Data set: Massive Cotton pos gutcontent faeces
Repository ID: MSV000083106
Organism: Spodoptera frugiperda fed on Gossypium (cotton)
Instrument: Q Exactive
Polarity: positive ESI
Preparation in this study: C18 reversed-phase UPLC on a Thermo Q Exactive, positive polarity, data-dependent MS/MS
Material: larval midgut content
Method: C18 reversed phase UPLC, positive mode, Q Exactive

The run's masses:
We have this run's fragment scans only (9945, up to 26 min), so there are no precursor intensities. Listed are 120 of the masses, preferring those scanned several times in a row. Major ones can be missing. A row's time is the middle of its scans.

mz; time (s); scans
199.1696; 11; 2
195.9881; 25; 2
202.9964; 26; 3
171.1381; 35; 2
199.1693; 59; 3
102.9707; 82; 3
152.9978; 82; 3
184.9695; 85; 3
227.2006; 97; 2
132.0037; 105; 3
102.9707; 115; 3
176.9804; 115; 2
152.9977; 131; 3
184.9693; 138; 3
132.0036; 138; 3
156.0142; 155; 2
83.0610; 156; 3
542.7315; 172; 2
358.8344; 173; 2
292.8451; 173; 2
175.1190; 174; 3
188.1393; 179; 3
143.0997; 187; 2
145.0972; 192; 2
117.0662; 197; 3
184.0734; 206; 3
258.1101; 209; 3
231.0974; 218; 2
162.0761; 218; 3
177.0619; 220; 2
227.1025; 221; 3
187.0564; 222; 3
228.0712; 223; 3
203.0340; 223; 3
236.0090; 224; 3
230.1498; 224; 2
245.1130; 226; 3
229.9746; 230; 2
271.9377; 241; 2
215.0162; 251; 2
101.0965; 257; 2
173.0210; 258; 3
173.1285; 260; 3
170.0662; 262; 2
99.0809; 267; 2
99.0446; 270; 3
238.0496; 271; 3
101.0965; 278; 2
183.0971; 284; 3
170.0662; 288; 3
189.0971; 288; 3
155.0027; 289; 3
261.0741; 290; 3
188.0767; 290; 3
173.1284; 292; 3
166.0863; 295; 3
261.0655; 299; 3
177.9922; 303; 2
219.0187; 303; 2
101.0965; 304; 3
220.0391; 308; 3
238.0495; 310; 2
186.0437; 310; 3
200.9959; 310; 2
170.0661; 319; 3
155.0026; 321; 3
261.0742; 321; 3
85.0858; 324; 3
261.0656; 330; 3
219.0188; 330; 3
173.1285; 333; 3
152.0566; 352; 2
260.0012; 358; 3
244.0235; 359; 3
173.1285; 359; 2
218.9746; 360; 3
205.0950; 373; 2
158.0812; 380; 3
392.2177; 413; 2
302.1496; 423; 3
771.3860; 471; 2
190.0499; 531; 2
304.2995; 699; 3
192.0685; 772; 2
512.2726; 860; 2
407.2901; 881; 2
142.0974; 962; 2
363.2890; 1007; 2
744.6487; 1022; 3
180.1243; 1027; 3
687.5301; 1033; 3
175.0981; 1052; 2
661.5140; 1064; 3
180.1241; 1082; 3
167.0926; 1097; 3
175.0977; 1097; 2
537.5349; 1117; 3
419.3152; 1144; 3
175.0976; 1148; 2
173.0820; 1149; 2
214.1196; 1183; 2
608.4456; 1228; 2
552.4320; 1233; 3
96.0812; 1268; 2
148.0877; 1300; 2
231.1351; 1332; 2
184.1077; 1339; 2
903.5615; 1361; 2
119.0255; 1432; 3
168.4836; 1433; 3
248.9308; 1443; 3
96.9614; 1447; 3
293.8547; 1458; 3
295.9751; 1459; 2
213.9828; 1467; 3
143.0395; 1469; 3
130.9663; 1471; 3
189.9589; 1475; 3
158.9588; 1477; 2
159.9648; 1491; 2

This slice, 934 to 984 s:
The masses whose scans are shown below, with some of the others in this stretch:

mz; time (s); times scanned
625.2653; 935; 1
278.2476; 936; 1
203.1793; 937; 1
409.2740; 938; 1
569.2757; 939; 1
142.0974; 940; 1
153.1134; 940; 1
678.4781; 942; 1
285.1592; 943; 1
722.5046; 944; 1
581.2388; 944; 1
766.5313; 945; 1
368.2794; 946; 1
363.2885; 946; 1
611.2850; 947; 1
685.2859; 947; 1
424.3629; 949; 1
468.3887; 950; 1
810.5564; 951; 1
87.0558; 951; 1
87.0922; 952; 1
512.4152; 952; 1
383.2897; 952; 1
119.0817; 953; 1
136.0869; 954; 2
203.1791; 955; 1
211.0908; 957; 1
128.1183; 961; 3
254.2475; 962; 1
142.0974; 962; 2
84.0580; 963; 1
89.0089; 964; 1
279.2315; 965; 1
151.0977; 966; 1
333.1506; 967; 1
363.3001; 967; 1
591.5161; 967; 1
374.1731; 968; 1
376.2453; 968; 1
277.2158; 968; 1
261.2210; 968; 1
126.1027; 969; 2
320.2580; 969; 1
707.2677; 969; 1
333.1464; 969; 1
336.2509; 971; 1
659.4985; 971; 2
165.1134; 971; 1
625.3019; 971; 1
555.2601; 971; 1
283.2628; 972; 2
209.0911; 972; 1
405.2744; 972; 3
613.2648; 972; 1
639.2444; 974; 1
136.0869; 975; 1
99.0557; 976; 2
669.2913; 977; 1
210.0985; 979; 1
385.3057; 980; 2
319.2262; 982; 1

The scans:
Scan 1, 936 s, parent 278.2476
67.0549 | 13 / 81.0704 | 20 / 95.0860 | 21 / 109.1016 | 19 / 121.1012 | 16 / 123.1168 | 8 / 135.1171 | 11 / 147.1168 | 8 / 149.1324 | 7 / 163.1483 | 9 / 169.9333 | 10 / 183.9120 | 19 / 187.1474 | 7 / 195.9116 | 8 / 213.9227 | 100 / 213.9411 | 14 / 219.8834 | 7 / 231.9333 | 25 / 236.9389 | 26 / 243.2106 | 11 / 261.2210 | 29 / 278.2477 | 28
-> Best ion formula, uncertain: C18H32NO+.

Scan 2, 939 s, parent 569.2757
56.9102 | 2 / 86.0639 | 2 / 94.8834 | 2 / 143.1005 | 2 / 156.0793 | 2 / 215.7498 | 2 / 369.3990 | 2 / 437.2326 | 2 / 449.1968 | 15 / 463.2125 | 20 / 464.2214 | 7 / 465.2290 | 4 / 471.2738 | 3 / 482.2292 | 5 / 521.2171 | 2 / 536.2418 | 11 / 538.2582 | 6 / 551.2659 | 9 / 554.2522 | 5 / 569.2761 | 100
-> Likely formula C33H36N4O5 ([M+H]+, ion C33H37N4O5+). Estimated probability 0.73. Likely class: Tetrapyrroles and derivatives.
Peak assignments:
  437.2326: C27H33O5+
  449.1968: C28H25N4O2+
  463.2125: C29H27N4O2+
  465.2290: C29H29N4O2+
  536.2418: C32H32N4O4+•
  538.2582: C32H34N4O4+•
  551.2659: C33H35N4O4+ (H2O lost)
  554.2522: C32H34N4O5+•
  569.2761: C33H37N4O5+ precursor

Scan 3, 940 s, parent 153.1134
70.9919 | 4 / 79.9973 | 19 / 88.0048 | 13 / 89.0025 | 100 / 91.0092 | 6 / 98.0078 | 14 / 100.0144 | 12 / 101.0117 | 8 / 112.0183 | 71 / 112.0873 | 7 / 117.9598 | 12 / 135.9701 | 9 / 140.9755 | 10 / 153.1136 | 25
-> Best ion formula, uncertain: C7H13N4+. Much of the strong signal is not assigned to this ion.

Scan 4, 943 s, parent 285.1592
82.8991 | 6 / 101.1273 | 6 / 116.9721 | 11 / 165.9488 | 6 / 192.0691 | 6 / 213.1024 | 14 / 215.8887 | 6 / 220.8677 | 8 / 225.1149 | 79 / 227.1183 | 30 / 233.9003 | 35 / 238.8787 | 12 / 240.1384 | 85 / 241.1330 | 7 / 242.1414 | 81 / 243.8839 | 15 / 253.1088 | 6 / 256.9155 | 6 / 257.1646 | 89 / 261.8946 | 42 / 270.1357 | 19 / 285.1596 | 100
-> Losses from the precursor: CO to 257.1646, CH3NO to 240.1384. Candidate ion formulas, none certain: C17H21N2O2+ 0.84. Top candidate: [M+H]+ of C17H20N2O2. If C17H21N2O2+: fragments: 257.1646 C16H21N2O+, 240.1384 C16H18NO+, 227.1183 C14H15N2O+, 213.1024 C13H13N2O+.

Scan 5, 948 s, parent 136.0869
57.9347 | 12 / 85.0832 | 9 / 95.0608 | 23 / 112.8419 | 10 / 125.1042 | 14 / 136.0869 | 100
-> Composition C7H10N3+; not identified further.

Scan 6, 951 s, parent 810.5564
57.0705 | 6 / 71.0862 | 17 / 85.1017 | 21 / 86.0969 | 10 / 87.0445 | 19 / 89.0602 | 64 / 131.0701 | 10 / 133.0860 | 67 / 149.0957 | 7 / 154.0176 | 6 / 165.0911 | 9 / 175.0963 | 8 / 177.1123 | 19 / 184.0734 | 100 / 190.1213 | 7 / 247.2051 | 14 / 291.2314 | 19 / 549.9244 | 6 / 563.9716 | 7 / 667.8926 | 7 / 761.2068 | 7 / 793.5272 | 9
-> Low-mass fragments fit 89.0602 C4H9O2+, 87.0445 C4H7O2+, 86.0969 C5H12N+, 85.1017 C6H13+, 71.0862 C5H11+, 57.0705 C4H9+. Often a marker: 89.0602 (polyethylene glycol unit); isomers are possible.

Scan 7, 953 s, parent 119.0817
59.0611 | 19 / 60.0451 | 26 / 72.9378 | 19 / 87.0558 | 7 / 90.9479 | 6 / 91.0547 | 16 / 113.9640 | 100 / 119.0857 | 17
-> Best ion formula, uncertain: C4H11N2O2+. Another ion of the same compound would help confirm this. Much of the strong signal is not assigned to this ion.

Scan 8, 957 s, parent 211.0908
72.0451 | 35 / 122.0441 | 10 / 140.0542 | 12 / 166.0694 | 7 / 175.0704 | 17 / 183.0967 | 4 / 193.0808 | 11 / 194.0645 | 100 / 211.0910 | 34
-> Losses from the precursor: NH3 to 194.0645, H2O to 193.0808, 2 H2O to 175.0704. Low-mass fragments fit 72.0451 C3H6NO+. Candidate ion formulas, none certain: C10H15N2OS+ 0.50.

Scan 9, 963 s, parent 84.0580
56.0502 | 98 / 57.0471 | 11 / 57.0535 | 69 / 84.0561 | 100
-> Likely formula C3H5N3 ([M+H]+, ion C3H6N3+).

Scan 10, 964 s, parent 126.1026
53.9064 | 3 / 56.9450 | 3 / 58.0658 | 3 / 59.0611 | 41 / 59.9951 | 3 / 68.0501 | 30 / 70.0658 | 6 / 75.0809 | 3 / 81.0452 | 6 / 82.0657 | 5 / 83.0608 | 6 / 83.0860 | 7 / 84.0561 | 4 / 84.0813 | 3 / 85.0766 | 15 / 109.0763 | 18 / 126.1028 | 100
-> Composition C6H12N3+; not identified further. Estimated probability 1.00.
Peak assignments:
  58.0658: C3H8N+ (C3H4N2 lost)
  59.0611: C2H7N2+ (C4H5N lost)
  68.0501: C4H6N+ (C2H6N2 lost)
  70.0658: C4H8N+ (C2H4N2 lost)
  81.0452: C4H5N2+ (C2H7N lost)
  82.0657: C5H8N+ (CH4N2 lost)
  83.0608: C4H7N2+ (C2H5N lost)
  84.0561: C3H6N3+ (C3H6 lost)
  84.0813: C5H10N+ (CH2N2 lost)
  85.0766: C4H9N2+ (C2H3N lost)
  109.0763: C6H9N2+ (NH3 lost)
  126.1028: C6H12N3+ precursor

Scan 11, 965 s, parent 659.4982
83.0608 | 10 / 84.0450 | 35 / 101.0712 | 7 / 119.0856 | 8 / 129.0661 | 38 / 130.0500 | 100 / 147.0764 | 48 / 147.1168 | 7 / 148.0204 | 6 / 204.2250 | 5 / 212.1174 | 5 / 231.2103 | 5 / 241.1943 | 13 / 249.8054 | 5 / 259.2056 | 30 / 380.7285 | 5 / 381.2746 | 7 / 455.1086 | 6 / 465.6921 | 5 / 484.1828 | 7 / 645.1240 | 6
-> Low-mass fragments fit 147.1168 C11H15+, 147.0764 C5H11N2O3+, 130.0500 C5H8NO3+, 129.0661 C5H9N2O2+, 119.0856 C9H11+, 101.0712 C4H9N2O+, 84.0450 C4H6NO+, 83.0608 C4H7N2+. Often a marker: 84.0450 (glutamate or glutamine fragment); isomers are possible.

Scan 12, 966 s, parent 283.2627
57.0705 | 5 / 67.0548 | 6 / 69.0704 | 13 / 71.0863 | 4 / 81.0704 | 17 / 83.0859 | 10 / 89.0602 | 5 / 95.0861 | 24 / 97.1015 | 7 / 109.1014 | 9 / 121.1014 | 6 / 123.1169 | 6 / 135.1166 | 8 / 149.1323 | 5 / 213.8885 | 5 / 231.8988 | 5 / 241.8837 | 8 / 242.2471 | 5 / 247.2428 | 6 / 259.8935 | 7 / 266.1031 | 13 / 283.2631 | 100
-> Composition C18H35O2+; not identified further. Estimated probability 1.00.
Peak assignments:
  57.0705: C4H9+
  67.0548: C5H7+
  69.0704: C5H9+
  71.0863: C5H11+
  81.0704: C6H9+
  83.0859: C6H11+
  95.0861: C7H11+
  97.1015: C7H13+
  109.1014: C8H13+
  121.1014: C9H13+
  123.1169: C9H15+
  135.1166: C10H15+
  149.1323: C11H17+
  247.2428: C18H31+ (2 H2O lost)
  283.2631: C18H35O2+ precursor

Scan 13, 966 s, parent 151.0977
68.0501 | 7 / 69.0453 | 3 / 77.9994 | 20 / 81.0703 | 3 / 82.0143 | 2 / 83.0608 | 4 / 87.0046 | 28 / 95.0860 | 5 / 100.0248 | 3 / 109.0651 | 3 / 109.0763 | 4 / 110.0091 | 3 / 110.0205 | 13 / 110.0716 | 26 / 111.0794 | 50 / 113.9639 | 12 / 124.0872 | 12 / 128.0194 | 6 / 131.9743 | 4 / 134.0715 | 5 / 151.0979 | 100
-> Composition C7H11N4+; not identified further. Estimated probability 0.94.
Peak assignments:
  68.0501: C4H6N+ (C3H5N3 lost)
  69.0453: C3H5N2+ (C4H6N2 lost)
  83.0608: C4H7N2+ (C3H4N2 lost)
  109.0763: C6H9N2+ (CH2N2 lost)
  110.0716: C5H8N3+ (C2H3N lost)
  124.0872: C6H10N3+ (HCN lost)
  134.0715: C7H8N3+ (NH3 lost)
  151.0979: C7H11N4+ precursor

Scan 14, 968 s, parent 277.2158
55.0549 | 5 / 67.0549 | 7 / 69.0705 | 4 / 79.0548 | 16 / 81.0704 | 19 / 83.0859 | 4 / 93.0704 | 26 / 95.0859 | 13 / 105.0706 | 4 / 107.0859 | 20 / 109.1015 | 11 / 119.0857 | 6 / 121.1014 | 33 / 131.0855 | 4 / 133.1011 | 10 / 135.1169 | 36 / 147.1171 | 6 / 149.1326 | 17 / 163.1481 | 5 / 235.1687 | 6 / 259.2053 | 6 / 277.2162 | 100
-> Composition C18H29O2+; not identified further. Estimated probability 1.00. Likely class: Fatty Acyls.
Peak assignments:
  55.0549: C4H7+
  67.0549: C5H7+
  69.0705: C5H9+
  79.0548: C6H7+
  81.0704: C6H9+
  83.0859: C6H11+
  93.0704: C7H9+
  95.0859: C7H11+
  105.0706: C8H9+
  107.0859: C8H11+
  109.1015: C8H13+
  119.0857: C9H11+
  121.1014: C9H13+
  131.0855: C10H11+
  133.1011: C10H13+
  135.1169: C10H15+
  147.1171: C11H15+
  149.1326: C11H17+
  163.1481: C12H19+
  259.2053: C18H27O+ (H2O lost)
  277.2162: C18H29O2+ precursor

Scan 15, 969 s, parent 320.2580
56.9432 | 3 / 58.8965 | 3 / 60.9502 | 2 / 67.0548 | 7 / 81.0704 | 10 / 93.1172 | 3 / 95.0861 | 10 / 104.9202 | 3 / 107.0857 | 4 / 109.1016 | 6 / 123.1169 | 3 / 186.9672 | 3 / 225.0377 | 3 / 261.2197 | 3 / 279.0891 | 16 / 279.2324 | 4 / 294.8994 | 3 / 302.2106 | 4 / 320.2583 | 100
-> Best ion formula, uncertain: C20H34NO2+.

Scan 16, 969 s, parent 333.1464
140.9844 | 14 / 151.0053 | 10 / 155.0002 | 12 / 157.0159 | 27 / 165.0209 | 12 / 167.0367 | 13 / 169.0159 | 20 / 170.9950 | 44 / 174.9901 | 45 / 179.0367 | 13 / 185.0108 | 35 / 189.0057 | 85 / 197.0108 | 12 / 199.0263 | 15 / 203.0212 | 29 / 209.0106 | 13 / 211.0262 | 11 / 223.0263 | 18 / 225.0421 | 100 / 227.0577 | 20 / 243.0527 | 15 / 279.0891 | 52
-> Reads as metal adduct ion. Estimated probability 0.83.

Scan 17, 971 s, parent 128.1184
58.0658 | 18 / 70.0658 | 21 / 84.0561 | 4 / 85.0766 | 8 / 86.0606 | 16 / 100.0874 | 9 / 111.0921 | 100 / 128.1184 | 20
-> Composition C6H14N3+; not identified further. Estimated probability 1.00.
Chance of each structure for C6H13N3 [M+H]+:
  12% (2-methyl-1,4,5,6-tetrahydropyrimidin-6-yl)methanamine, CC1=NCCC(CN)N1
  6% 3-(3-aminopropylamino)propanenitrile, N#CCCNCCCN
  82% something else
Peak assignments:
  58.0658: C3H8N+ (C3H6N2 lost)
  70.0658: C4H8N+ (C2H6N2 lost)
  84.0561: C3H6N3+ (C3H8 lost)
  85.0766: C4H9N2+ (C2H5N lost)
  100.0874: C4H10N3+ (C2H4 lost)
  111.0921: C6H11N2+ (NH3 lost)
  128.1184: C6H14N3+ precursor

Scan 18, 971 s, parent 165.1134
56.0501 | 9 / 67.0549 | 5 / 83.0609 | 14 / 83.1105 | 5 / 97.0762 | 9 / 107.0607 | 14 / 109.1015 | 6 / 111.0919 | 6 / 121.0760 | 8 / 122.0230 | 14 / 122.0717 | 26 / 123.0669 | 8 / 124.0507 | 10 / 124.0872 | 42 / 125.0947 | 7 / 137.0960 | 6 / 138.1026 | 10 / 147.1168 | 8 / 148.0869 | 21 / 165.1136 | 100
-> Composition C8H13N4+; not identified further. Estimated probability 1.00. Likely class: Organonitrogen compounds.
Peak assignments:
  56.0501: C3H6N+
  67.0549: C5H7+ (C3H6N4 lost)
  83.0609: C4H7N2+ (C4H6N2 lost)
  97.0762: C5H9N2+ (C3H4N2 lost)
  107.0607: C6H7N2+ (C2H6N2 lost)
  111.0919: C6H11N2+ (C2H2N2 lost)
  121.0760: C7H9N2+ (CH4N2 lost)
  122.0717: C6H8N3+ (C2H5N lost)
  123.0669: C5H7N4+ (C3H6 lost)
  124.0872: C6H10N3+ (C2H3N lost)
  137.0960: C7H11N3+•
  138.1026: C7H12N3+ (HCN lost)
  148.0869: C8H10N3+ (NH3 lost)
  165.1136: C8H13N4+ precursor

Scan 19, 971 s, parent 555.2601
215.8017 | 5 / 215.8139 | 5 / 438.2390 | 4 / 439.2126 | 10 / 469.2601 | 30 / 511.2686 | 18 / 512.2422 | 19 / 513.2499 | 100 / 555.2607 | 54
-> Losses from the precursor: C2H2O to 513.2499, C3H2O3 to 469.2601.

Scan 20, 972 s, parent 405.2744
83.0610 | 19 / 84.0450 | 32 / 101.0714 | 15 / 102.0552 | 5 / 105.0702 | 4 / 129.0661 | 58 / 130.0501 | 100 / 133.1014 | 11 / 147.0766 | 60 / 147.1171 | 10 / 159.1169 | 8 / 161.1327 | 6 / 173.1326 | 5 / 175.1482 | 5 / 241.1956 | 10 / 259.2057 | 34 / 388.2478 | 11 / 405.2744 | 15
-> Level 3: related to FA 20:3 amide of glutamine, with -C2H6 (-30.0470 Da). (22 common, 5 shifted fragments) So [M+H]+ of C23H36N2O4. The scaffold is a hypothesis.
Peak assignments:
  83.0610: C4H7N2+
  84.0450: C4H6NO+
  101.0714: C4H9N2O+
  102.0552: C4H8NO2+
  105.0702: C8H9+
  129.0661: C5H9N2O2+
  130.0501: C5H8NO3+
  133.1014: C10H13+
  147.0766: C5H11N2O3+
  147.1171: C11H15+
  159.1169: C12H15+
  161.1327: C12H17+
  173.1326: C13H17+
  175.1482: C13H19+
  241.1956: C18H25+
  259.2057: C18H27O+
  405.2744: C23H37N2O4+ precursor

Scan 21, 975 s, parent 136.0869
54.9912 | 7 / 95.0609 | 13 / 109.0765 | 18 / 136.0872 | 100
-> Composition C7H10N3+; not identified further. Estimated probability 0.99.
Peak assignments:
  95.0609: C5H7N2+ (C2H3N lost)
  109.0765: C6H9N2+ (HCN lost)
  136.0872: C7H10N3+ precursor

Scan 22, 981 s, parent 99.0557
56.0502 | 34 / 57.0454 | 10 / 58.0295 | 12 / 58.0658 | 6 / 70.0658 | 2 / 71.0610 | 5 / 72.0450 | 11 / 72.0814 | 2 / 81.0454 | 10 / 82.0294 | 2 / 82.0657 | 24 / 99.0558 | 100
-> Composition C4H7N2O+; not identified further. Estimated probability 0.99.
Peak assignments:
  56.0502: C3H6N+ (HNCO lost)
  57.0454: C2H5N2+ (C2H2O lost)
  58.0295: C2H4NO+ (C2H3N lost)
  71.0610: C3H7N2+ (CO lost)
  72.0450: C3H6NO+ (HCN lost)
  81.0454: C4H5N2+ (H2O lost)
  82.0294: C4H4NO+ (NH3 lost)
  99.0558: C4H7N2O+ precursor

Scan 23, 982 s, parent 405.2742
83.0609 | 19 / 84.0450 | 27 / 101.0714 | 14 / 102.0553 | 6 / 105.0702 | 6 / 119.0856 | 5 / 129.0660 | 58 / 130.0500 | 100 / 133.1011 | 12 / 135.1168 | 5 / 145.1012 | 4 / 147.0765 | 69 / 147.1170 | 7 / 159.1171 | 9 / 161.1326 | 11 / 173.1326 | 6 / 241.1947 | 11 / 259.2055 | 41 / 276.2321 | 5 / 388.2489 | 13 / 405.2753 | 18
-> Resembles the [M+H]+ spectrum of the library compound (CCCCCCCCCCCC(=O)NC(CCC(N)=O)C(=O)O, m/z 329.2435); the precursor differs by +C6H4. 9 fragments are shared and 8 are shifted. Formula C23H36N2O4, [M+H]+. The link is tentative.
Peak assignments:
  83.0609: C4H7N2+
  84.0450: C4H6NO+
  101.0714: C4H9N2O+
  102.0553: C4H8NO2+
  129.0660: C5H9N2O2+
  130.0500: C5H8NO3+
  133.1011: C10H13+
  145.1012: C11H13+
  147.0765: C5H11N2O3+
  147.1170: C11H15+
  159.1171: C12H15+
  161.1326: C12H17+
  173.1326: C13H17+
  259.2055: C18H27O+
  276.2321: C18H30NO+
  388.2489: C23H34NO4+ (NH3 lost)
  405.2753: C23H37N2O4+ precursor

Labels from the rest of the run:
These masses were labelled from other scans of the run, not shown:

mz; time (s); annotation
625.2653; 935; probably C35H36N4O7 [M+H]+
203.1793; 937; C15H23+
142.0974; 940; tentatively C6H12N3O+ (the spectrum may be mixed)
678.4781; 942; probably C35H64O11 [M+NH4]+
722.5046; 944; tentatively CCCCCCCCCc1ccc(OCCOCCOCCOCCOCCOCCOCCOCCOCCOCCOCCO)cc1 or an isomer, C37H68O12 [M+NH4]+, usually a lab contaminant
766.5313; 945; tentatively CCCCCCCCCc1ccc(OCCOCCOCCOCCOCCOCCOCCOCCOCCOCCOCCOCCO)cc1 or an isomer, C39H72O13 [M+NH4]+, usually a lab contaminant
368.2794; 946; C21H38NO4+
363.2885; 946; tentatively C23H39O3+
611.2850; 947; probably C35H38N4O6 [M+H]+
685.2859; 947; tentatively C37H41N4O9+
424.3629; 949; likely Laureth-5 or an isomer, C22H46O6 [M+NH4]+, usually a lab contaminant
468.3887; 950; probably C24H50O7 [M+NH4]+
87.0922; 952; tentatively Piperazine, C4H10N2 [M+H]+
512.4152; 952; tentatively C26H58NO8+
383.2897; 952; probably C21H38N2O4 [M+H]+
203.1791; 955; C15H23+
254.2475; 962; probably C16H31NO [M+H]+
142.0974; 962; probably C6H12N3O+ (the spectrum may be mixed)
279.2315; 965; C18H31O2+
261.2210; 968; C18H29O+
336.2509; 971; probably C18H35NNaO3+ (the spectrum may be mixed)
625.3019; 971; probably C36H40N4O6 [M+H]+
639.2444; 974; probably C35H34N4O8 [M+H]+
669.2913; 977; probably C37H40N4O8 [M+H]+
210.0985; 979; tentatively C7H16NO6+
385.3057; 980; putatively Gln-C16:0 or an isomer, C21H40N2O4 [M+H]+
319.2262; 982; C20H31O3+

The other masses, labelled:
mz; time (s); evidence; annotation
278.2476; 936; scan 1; tentatively C18H32NO+
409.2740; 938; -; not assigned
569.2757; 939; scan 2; probably C33H36N4O5 [M+H]+
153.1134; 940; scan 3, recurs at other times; tentatively C7H13N4+ (the spectrum may be mixed) (perhaps background, or a peak's tail)
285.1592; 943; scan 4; not assigned
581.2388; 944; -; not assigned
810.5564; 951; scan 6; not assigned
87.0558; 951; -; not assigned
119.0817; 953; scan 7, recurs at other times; tentatively C4H11N2O2+ (the spectrum may be mixed) (perhaps background, or a peak's tail)
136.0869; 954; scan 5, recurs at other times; probably C7H10N3+ (perhaps background, or a peak's tail)
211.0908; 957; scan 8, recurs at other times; not assigned (perhaps background, or a peak's tail)
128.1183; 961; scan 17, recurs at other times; C6H14N3+ (perhaps background, or a peak's tail)
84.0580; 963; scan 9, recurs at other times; probably C3H5N3 [M+H]+ (perhaps background, or a peak's tail)
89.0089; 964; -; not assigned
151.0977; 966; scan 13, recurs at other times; C7H11N4+ (perhaps background, or a peak's tail)
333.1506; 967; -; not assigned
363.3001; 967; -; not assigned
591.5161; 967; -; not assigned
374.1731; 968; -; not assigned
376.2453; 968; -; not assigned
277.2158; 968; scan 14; C18H29O2+
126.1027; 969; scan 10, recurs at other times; C6H12N3+ (perhaps background, or a peak's tail)
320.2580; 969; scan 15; tentatively C20H34NO2+
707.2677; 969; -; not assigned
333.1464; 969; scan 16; probably a metal adduct ion
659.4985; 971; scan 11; not assigned
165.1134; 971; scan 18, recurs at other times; C8H13N4+ (perhaps background, or a peak's tail)
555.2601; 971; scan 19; not assigned
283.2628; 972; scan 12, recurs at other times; C18H35O2+ (perhaps background, or a peak's tail)
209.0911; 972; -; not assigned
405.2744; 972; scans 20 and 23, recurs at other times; probably C23H36N2O4 [M+H]+ (perhaps background, or a peak's tail)
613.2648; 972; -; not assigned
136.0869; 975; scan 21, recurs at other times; C7H10N3+ (perhaps background, or a peak's tail)
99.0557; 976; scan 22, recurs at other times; C4H7N2O+ (perhaps background, or a peak's tail)